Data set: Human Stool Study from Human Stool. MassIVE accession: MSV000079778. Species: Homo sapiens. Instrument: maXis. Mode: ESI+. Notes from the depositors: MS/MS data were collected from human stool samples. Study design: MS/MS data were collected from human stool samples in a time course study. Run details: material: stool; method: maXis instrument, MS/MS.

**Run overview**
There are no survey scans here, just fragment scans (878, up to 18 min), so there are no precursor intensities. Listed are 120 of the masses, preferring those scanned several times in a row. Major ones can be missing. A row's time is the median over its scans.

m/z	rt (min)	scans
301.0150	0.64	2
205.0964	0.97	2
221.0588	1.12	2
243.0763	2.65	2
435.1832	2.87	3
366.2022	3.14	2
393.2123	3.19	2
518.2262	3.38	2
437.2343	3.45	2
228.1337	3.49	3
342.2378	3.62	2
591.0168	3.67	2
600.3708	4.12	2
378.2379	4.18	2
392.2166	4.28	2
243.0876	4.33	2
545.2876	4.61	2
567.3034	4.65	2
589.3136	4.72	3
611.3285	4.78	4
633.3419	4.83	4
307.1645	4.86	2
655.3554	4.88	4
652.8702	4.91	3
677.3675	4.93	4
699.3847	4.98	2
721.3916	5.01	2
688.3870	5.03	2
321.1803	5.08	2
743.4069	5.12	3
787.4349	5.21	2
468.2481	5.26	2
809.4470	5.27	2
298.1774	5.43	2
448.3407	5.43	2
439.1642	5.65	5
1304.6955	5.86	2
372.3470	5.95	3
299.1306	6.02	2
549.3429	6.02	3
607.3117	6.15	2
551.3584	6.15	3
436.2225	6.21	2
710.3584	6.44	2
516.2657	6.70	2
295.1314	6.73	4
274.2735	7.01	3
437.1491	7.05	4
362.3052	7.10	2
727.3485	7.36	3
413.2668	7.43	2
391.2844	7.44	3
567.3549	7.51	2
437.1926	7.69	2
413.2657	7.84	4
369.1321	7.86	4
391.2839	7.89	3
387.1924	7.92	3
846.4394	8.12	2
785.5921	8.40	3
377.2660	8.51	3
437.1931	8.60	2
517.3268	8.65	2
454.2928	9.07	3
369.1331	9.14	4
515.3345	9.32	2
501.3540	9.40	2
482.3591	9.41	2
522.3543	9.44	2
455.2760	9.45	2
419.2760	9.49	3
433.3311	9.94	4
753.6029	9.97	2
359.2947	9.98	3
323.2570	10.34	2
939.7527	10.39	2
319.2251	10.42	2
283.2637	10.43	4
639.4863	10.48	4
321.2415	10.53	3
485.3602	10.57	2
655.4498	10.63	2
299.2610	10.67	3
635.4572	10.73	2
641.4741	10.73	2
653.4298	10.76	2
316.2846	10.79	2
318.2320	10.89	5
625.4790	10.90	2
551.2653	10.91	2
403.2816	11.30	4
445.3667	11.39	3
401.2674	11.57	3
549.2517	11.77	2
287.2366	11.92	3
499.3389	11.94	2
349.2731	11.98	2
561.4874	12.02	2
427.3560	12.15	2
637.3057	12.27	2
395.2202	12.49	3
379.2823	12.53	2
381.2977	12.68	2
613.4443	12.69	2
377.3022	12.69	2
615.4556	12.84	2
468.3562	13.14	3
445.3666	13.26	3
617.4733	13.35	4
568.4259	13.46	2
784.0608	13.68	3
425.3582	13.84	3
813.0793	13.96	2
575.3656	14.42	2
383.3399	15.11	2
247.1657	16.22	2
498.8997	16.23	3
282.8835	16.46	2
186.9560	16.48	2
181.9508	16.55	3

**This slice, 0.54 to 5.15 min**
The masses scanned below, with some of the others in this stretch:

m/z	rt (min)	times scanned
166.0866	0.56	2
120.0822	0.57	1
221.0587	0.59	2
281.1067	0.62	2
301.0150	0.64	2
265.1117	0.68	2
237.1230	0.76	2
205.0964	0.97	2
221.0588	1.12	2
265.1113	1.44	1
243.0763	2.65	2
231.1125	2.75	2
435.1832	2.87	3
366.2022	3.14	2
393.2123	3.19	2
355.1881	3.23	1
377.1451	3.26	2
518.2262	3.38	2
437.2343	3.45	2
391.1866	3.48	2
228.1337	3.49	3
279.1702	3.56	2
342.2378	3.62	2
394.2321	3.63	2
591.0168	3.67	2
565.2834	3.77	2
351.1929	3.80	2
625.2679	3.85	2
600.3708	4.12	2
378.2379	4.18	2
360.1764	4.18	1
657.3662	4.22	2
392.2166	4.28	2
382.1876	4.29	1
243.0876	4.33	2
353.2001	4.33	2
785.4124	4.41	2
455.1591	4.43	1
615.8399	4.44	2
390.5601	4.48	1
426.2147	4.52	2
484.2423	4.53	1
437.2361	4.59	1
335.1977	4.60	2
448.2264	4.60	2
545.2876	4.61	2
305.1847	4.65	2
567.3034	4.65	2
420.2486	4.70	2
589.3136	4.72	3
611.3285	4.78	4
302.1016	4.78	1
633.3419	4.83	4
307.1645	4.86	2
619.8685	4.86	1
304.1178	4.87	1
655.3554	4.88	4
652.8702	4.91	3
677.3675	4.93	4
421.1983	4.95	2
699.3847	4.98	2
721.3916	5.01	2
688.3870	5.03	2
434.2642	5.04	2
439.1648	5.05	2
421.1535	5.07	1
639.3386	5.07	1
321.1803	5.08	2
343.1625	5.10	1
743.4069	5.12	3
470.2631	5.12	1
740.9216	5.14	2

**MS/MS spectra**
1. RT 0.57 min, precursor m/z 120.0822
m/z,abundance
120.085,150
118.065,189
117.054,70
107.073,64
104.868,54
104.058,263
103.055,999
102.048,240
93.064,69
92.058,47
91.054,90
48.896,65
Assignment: Ion formula C8H10N+; adduct and structure open.
Fragment ions:
103.055 C8H7+ loss of NH3
102.048 C8H6+•
91.054 C7H7+ loss of CH3N

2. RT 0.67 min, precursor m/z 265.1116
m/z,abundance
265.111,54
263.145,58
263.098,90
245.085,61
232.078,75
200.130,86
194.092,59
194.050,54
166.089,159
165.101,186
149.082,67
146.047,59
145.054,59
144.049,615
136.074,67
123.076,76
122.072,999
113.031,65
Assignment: Ion formula C12H17N4OS+; adduct and structure open. Class: Diazines.
Fragment ions:
265.111 C12H17N4OS+ precursor
149.082 C7H9N4+ loss of C5H8OS
144.049 C6H10NOS+ loss of C6H7N3
122.072 C6H8N3+ loss of C6H9NOS

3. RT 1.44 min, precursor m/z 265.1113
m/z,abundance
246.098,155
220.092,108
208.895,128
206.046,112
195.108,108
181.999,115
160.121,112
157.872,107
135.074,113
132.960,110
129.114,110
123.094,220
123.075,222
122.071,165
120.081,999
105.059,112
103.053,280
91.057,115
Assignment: Ion formula probably C12H17N4OS+.

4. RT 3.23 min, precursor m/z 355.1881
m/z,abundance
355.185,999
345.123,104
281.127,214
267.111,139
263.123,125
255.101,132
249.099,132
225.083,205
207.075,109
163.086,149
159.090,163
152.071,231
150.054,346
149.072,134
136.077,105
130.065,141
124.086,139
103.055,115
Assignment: Low-mass fragments fit 136.077 C8H10NO+, 130.065 C9H8N+, 103.055 C8H7+. Commonly read as 136.077 (tyrosine immonium), 130.065 (indole methylene), though other structures fit.

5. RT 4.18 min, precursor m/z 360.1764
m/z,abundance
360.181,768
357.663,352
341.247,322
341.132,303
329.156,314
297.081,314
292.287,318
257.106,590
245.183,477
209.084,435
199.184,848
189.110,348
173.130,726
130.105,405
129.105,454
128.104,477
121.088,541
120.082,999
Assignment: Low-mass fragments fit 120.082 C8H10N+. Commonly read as 120.082 (phenylalanine immonium), though other structures fit.

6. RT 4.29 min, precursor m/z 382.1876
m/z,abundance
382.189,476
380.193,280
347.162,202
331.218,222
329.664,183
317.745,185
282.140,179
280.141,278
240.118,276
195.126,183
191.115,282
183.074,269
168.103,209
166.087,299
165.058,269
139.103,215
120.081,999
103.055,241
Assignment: Low-mass fragments fit 120.081 C8H10N+, 103.055 C8H7+. Commonly read as 120.081 (phenylalanine immonium), though other structures fit.

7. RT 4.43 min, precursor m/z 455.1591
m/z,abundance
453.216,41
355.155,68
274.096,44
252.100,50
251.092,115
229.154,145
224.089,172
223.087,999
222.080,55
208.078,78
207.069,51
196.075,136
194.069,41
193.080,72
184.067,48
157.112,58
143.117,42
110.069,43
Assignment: C22H24ClN6O3+; most likely C22H23ClN6O3 as [M+H]+. No structure assigned.
Fragment ions:
251.092 C8H16ClN4O3+
223.087 C14H11N2O+
222.080 C11H13ClN3+
207.069 C11H12ClN2+
194.069 C6H13ClN3O2+

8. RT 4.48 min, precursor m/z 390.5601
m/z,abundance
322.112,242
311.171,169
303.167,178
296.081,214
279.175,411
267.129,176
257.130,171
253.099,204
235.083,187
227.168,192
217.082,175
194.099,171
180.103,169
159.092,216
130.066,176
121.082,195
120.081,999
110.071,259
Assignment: Low-mass fragments fit 159.092 C10H11N2+, 130.066 C9H8N+, 120.081 C8H10N+. Commonly read as 159.092 (tryptophan immonium), 130.066 (indole methylene), 120.081 (phenylalanine immonium), though other structures fit.

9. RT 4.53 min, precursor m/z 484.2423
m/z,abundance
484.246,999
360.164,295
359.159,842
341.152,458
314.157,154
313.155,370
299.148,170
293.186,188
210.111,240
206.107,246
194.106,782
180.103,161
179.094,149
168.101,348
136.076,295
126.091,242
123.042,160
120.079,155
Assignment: Ion formula probably C26H34N3O6+. A better scan would help confirm this.
Fragment ions:
484.246 C26H34N3O6+ precursor
359.159 C19H23N2O5+ loss of C7H11NO
341.152 C19H21N2O4+ loss of C7H13NO2
313.155 C18H21N2O3+ loss of C8H13NO3
293.186 C16H25N2O3+ loss of C10H9NO3
206.107 C11H14N2O2+•
194.106 C10H14N2O2+•
180.103 C10H14NO2+
179.094 C10H13NO2+•
136.076 C8H10NO+
126.091 C7H12NO+
123.042 C2H7N2O4+

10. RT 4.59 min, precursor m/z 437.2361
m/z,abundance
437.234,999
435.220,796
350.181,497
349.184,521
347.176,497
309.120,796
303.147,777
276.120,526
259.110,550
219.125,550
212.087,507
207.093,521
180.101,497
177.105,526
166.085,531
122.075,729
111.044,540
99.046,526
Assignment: Ion formula probably C18H38NaO10+. A better scan would help confirm this. Much of the strong signal is not assigned to this ion.

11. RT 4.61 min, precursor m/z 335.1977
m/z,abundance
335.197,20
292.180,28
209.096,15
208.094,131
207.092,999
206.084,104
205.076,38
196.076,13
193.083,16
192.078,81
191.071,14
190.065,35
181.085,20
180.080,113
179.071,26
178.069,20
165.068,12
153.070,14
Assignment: [M+H]+ of C19H22N6, probably CN1CCN(Cc2ccc(-c3ccccc3-c3nn[nH]n3)cc2)CC1. Class: Benzene and substituted derivatives.
Possible structures for C19H22N6 [M+H]+ (probability):
CN1CCN(Cc2ccc(-c3ccccc3-c3nn[nH]n3)cc2)CC1: 0.75
CCCCC(N)=NCc1ccc(-c2ccccc2-c2nn[nH]n2)cc1: 0.03
other: 0.22
Fragment ions:
335.197 C19H23N6+ precursor
207.092 C14H11N2+ loss of C5H12N4
206.084 C14H10N2+•
180.080 C13H10N+ loss of C6H13N5

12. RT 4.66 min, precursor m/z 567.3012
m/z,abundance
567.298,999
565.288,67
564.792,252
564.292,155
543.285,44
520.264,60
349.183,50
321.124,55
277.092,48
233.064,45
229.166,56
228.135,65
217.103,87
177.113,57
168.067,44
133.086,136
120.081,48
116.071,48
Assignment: Low-mass fragments fit 120.081 C8H10N+, 116.071 C5H10NO2+. Commonly read as 120.081 (phenylalanine immonium), though other structures fit.

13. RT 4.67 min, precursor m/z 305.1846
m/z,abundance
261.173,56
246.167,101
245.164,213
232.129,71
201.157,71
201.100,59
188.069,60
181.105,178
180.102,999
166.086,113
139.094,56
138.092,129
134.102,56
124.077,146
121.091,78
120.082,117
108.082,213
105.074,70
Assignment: C17H25N2O3+; most likely C17H24N2O3 as [M+H]+. No structure assigned. A better scan would help confirm this.
Fragment ions:
245.164 C15H21N2O+ loss of C2H4O2
180.102 C10H14NO2+ loss of C7H11NO
166.086 C9H12NO2+ loss of C8H13NO
138.092 C8H12NO+ loss of C9H13NO2
124.077 C7H10NO+ loss of C10H15NO2
108.082 C7H10N+ loss of C10H15NO3

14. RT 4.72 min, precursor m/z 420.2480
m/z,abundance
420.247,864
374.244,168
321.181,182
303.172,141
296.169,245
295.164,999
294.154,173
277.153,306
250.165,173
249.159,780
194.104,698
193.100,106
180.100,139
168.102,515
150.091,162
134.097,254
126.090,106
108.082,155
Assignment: Ion formula probably C22H34N3O5+.
Fragment ions:
420.247 C22H34N3O5+ precursor
374.244 C21H32N3O3+ loss of CH2O2
321.181 C17H25N2O4+ loss of C5H9NO
303.172 C17H23N2O3+ loss of C5H11NO2
295.164 C15H23N2O4+ loss of C7H11NO
249.159 C14H21N2O2+ loss of C8H13NO3
194.104 C7H16NO5+
168.102 C9H14NO2+
150.091 C9H12NO+
134.097 C9H12N+
108.082 C7H10N+

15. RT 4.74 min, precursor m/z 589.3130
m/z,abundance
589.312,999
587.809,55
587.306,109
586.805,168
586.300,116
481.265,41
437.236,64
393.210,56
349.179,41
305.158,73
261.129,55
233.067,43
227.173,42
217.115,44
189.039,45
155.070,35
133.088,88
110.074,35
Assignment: Unknown.

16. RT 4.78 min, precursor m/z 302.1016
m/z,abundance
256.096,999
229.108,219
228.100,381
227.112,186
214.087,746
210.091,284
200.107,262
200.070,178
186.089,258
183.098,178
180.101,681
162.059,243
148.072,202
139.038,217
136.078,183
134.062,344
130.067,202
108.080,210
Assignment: C16H16NO5+; most likely C16H15NO5 as [M+H]+. No structure assigned.

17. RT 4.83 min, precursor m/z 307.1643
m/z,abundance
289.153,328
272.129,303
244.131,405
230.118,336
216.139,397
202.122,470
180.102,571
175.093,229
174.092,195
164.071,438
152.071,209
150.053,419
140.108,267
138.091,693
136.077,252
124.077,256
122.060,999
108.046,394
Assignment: C16H23N2O4+; most likely C16H22N2O4 as [M+H]+. No structure assigned.
Fragment ions:
272.129 C16H18NO3+ loss of H2O + NH3
230.118 C14H16NO2+ loss of C2H7NO2
216.139 C14H18NO+ loss of C2H5NO3
202.122 C13H16NO+ loss of C3H7NO3
180.102 C10H14NO2+ loss of C6H9NO2
174.092 C11H12NO+ loss of C5H11NO3
164.071 C9H10NO2+ loss of C7H13NO2
152.071 C8H10NO2+ loss of C8H13NO2
140.108 C8H14NO+ loss of C8H9NO3
138.091 C8H12NO+ loss of C8H11NO3
136.077 C8H10NO+ loss of C8H13NO3
124.077 C7H10NO+ loss of C9H13NO3
122.060 C7H8NO+ loss of C9H15NO3
108.046 C6H6NO+ loss of C10H17NO3

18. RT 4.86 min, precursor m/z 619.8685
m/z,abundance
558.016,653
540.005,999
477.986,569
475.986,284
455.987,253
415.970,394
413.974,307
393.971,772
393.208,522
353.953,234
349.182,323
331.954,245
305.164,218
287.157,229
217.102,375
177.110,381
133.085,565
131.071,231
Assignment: Reads as inorganic or metal-containing ion. A better scan would help confirm this.

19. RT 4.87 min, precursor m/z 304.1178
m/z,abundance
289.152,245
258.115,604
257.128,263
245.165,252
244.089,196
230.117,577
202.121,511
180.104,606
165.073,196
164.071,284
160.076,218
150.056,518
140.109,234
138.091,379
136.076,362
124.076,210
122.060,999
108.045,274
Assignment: C16H18NO5+; most likely C16H17NO5 as [M+H]+. No structure assigned.
Fragment ions:
258.115 C15H16NO3+ loss of CH2O2
230.117 C14H16NO2+ loss of C2H2O3
180.104 C10H14NO2+ loss of C6H4O3
164.071 C9H10NO2+ loss of C7H8O3
160.076 C10H10NO+ loss of C6H8O4
150.056 C8H8NO2+ loss of C8H10O3
138.091 C8H12NO+ loss of C8H6O4
136.076 C8H10NO+ loss of C8H8O4
124.076 C7H10NO+ loss of C9H8O4
122.060 C7H8NO+ loss of C9H10O4
108.045 C6H6NO+ loss of C10H12O4

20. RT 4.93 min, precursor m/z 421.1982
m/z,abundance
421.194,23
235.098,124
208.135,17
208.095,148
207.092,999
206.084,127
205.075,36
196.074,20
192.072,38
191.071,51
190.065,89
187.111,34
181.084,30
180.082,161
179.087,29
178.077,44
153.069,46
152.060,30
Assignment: C22H25N6O3+; most likely C22H24N6O3 as [M+H]+. No structure assigned.
Fragment ions:
235.098 C14H11N4+ loss of C8H14N2O3
207.092 C14H11N2+
206.084 C14H10N2+•
191.071 C11H11O3+
190.065 C14H8N+
180.082 C13H10N+
153.069 C12H9+

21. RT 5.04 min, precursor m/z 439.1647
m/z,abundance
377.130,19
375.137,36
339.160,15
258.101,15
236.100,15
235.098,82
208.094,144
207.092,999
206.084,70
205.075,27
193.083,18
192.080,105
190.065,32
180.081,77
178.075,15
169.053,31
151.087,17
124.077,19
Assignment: [M+H]+ of C22H23ClN6O2; a weak lead is CC(O)CCc1nc(Cl)c(CO)n1Cc1ccc(-c2ccccc2-c2nn[nH]n2)cc1 or something close to it.
Possible structures for C22H23ClN6O2 [M+H]+ (probability):
CC(O)CCc1nc(Cl)c(CO)n1Cc1ccc(-c2ccccc2-c2nn[nH]n2)cc1: 0.28
CCCC(O)c1nc(Cl)c(CO)n1Cc1ccc(-c2ccccc2-c2nn[nH]n2)cc1: 0.06
other: 0.66
Fragment ions:
207.092 C14H11N2+
192.080 C8H15ClNO2+
180.081 C13H10N+

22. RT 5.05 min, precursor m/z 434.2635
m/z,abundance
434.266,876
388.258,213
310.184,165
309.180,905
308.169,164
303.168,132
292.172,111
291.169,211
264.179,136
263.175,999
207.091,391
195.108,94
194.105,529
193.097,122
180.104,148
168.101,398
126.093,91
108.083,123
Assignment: Ion formula C23H36N3O5+; adduct and structure open.
Fragment ions:
434.266 C23H36N3O5+ precursor
388.258 C22H34N3O3+ loss of CH2O2
309.180 C16H25N2O4+ loss of C7H11NO
292.172 C20H22NO+
263.175 C15H23N2O2+ loss of C8H13NO3
207.091 C14H11N2+
194.105 C10H14N2O2+•
193.097 C10H13N2O2+
180.104 C10H14NO2+
168.101 C9H14NO2+

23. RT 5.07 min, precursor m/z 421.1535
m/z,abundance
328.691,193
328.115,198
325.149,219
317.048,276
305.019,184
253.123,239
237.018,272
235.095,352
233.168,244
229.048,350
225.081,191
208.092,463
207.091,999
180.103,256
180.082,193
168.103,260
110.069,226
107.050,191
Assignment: Ion formula probably C22H22ClN6O+. A better scan would help confirm this. Much of the strong signal is not assigned to this ion.

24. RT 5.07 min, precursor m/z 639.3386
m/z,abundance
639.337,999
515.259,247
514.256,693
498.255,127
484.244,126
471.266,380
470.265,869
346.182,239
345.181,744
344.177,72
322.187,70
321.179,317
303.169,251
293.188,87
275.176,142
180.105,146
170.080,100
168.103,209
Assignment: C34H47N4O8+; most likely C34H46N4O8 as [M+H]+. No structure assigned. Class: Tetrapyrroles and derivatives.
Fragment ions:
639.337 C34H47N4O8+ precursor
514.256 C27H36N3O7+ loss of C7H11NO
498.255 C31H34N2O4+•
484.244 C26H34N3O6+ loss of C8H13NO2
470.265 C26H36N3O5+ loss of C8H11NO3
345.181 C19H25N2O4+
344.177 C22H22N3O+
322.187 C14H28NO7+
293.188 C16H25N2O3+
275.176 C16H23N2O2+
170.080 C6H10N4O2+•
168.103 C9H14NO2+

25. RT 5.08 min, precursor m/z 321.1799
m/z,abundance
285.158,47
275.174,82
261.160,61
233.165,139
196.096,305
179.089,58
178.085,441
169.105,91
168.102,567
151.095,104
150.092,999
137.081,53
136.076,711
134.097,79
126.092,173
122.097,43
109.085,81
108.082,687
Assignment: C17H25N2O4+; most likely C17H24N2O4 as [M+H]+. No structure assigned.
Fragment ions:
285.158 C17H21N2O2+ loss of 2 H2O
261.160 C15H21N2O2+ loss of C2H4O2
233.165 C14H21N2O+ loss of C3H4O3
196.096 C10H14NO3+ loss of C7H11NO
168.102 C9H14NO2+ loss of C8H11NO2
150.092 C9H12NO+ loss of C8H13NO3
136.076 C8H10NO+ loss of C9H15NO3
134.097 C9H12N+ loss of C8H13NO4
126.092 C7H12NO+ loss of C10H13NO3
122.097 C8H12N+ loss of C9H13NO4
108.082 C7H10N+

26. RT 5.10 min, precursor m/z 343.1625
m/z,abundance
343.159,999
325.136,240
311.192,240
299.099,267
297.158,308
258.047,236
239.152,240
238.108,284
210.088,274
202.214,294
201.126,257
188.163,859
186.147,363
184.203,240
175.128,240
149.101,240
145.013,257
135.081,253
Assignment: Comes out with scan 25, and together they fit one molecule, C17H24N2O4, as [M+H]+ there and [M+Na]+ here. From this scan alone: Losses from the precursor: CH2O2 to 297.158.

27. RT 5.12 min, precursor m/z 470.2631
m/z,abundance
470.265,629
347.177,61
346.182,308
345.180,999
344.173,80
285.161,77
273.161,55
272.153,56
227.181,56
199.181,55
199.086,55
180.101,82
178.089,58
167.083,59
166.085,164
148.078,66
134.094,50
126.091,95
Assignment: Ion formula probably C26H36N3O5+. May be an in-source fragment.
Fragment ions:
470.265 C26H36N3O5+ precursor
345.180 C19H25N2O4+ loss of C7H11NO
285.161 C17H21N2O2+ loss of C9H15NO3
273.161 C16H21N2O2+ loss of C10H15NO3
227.181 C17H23+
199.181 C11H23N2O+
199.086 C12H11N2O+
126.091 C7H12NO+

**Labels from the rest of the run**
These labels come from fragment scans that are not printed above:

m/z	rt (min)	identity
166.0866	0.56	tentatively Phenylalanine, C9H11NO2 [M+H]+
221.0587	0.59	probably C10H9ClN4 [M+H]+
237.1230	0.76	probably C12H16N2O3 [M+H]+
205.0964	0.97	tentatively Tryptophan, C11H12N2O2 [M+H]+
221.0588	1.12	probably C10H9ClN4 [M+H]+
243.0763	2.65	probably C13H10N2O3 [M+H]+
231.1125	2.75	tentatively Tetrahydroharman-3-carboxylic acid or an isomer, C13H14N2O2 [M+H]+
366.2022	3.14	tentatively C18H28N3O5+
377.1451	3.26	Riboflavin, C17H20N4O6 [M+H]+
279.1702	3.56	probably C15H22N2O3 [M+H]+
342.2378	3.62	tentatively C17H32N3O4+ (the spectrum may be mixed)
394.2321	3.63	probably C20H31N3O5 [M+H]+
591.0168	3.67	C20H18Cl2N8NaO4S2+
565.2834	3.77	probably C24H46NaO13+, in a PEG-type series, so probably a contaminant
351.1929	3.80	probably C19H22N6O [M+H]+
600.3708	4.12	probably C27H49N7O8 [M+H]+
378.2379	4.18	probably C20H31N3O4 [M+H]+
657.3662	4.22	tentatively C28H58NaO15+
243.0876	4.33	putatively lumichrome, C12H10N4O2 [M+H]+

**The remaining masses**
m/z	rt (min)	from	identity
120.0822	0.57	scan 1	C8H10N+
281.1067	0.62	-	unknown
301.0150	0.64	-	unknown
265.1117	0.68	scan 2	C12H17N4OS+
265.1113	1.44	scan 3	tentatively C12H17N4OS+
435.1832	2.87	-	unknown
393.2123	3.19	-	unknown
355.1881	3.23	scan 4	unknown
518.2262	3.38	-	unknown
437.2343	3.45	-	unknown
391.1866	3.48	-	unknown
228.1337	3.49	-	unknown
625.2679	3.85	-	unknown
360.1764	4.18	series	likely a PEG-type polymer or detergent, one of a series with steps of C2H4O
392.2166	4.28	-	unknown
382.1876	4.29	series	likely a PEG-type polymer or detergent, one of a series with steps of C2H4O
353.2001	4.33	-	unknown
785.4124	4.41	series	likely a PEG-type polymer or detergent, one of a series with steps of C2H4O
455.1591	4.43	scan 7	probably C22H23ClN6O3 [M+H]+
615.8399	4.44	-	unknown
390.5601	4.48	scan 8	unknown
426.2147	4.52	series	likely a PEG-type polymer or detergent, one of a series with steps of C2H4O
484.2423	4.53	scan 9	tentatively C26H34N3O6+
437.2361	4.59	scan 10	tentatively C18H38NaO10+ (the spectrum may be mixed)
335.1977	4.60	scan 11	likely CN1CCN(Cc2ccc(-c3ccccc3-c3nn[nH]n3)cc2)CC1, C19H22N6 [M+H]+
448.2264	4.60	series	likely a PEG-type polymer or detergent, one of a series with steps of C2H4O
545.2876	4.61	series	likely a PEG-type polymer or detergent, one of a series with steps of C2H4O
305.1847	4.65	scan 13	probably C17H24N2O3 [M+H]+
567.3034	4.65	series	likely a PEG-type polymer or detergent, one of a series with steps of C2H4O
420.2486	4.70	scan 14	tentatively C22H34N3O5+
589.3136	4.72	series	likely a PEG-type polymer or detergent, one of a series with steps of C2H4O
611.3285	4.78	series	likely a PEG-type polymer or detergent, one of a series with steps of C2H4O
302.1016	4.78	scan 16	probably C16H15NO5 [M+H]+
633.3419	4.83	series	likely a PEG-type polymer or detergent, one of a series with steps of C2H4O
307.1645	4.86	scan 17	probably C16H22N2O4 [M+H]+
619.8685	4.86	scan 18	probably an inorganic or metal-containing ion
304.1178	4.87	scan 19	probably C16H17NO5 [M+H]+
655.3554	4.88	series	likely a PEG-type polymer or detergent, one of a series with steps of C2H4O
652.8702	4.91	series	likely a PEG-type polymer or detergent, one of a series with steps of C2H4O
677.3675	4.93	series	likely a PEG-type polymer or detergent, one of a series with steps of C2H4O
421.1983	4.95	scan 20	probably C22H24N6O3 [M+H]+
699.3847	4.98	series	likely a PEG-type polymer or detergent, one of a series with steps of C2H4O
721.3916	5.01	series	likely a PEG-type polymer or detergent, one of a series with steps of C2H4O
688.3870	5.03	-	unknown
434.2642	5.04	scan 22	C23H36N3O5+
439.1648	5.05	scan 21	tentatively CC(O)CCc1nc(Cl)c(CO)n1Cc1ccc(-c2ccccc2-c2nn[nH]n2)cc1 or an isomer, C22H23ClN6O2 [M+H]+
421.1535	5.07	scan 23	tentatively C22H22ClN6O+ (the spectrum may be mixed)
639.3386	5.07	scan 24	probably C34H46N4O8 [M+H]+
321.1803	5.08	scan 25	probably C17H24N2O4 [M+H]+
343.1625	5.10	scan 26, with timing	probably [M+Na]+ of the molecule that gives 321.1803 (C17H24N2O4)
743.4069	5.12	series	likely a PEG-type polymer or detergent, one of a series with steps of C2H4O
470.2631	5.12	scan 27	tentatively C26H36N3O5+
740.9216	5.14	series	likely a PEG-type polymer or detergent, one of a series with steps of C2H4O

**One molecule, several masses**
- At 5.08 min, 2 masses probably come from one molecule, C17H24N2O4: 321.1803 [M+H]+ and 343.1625 [M+Na]+.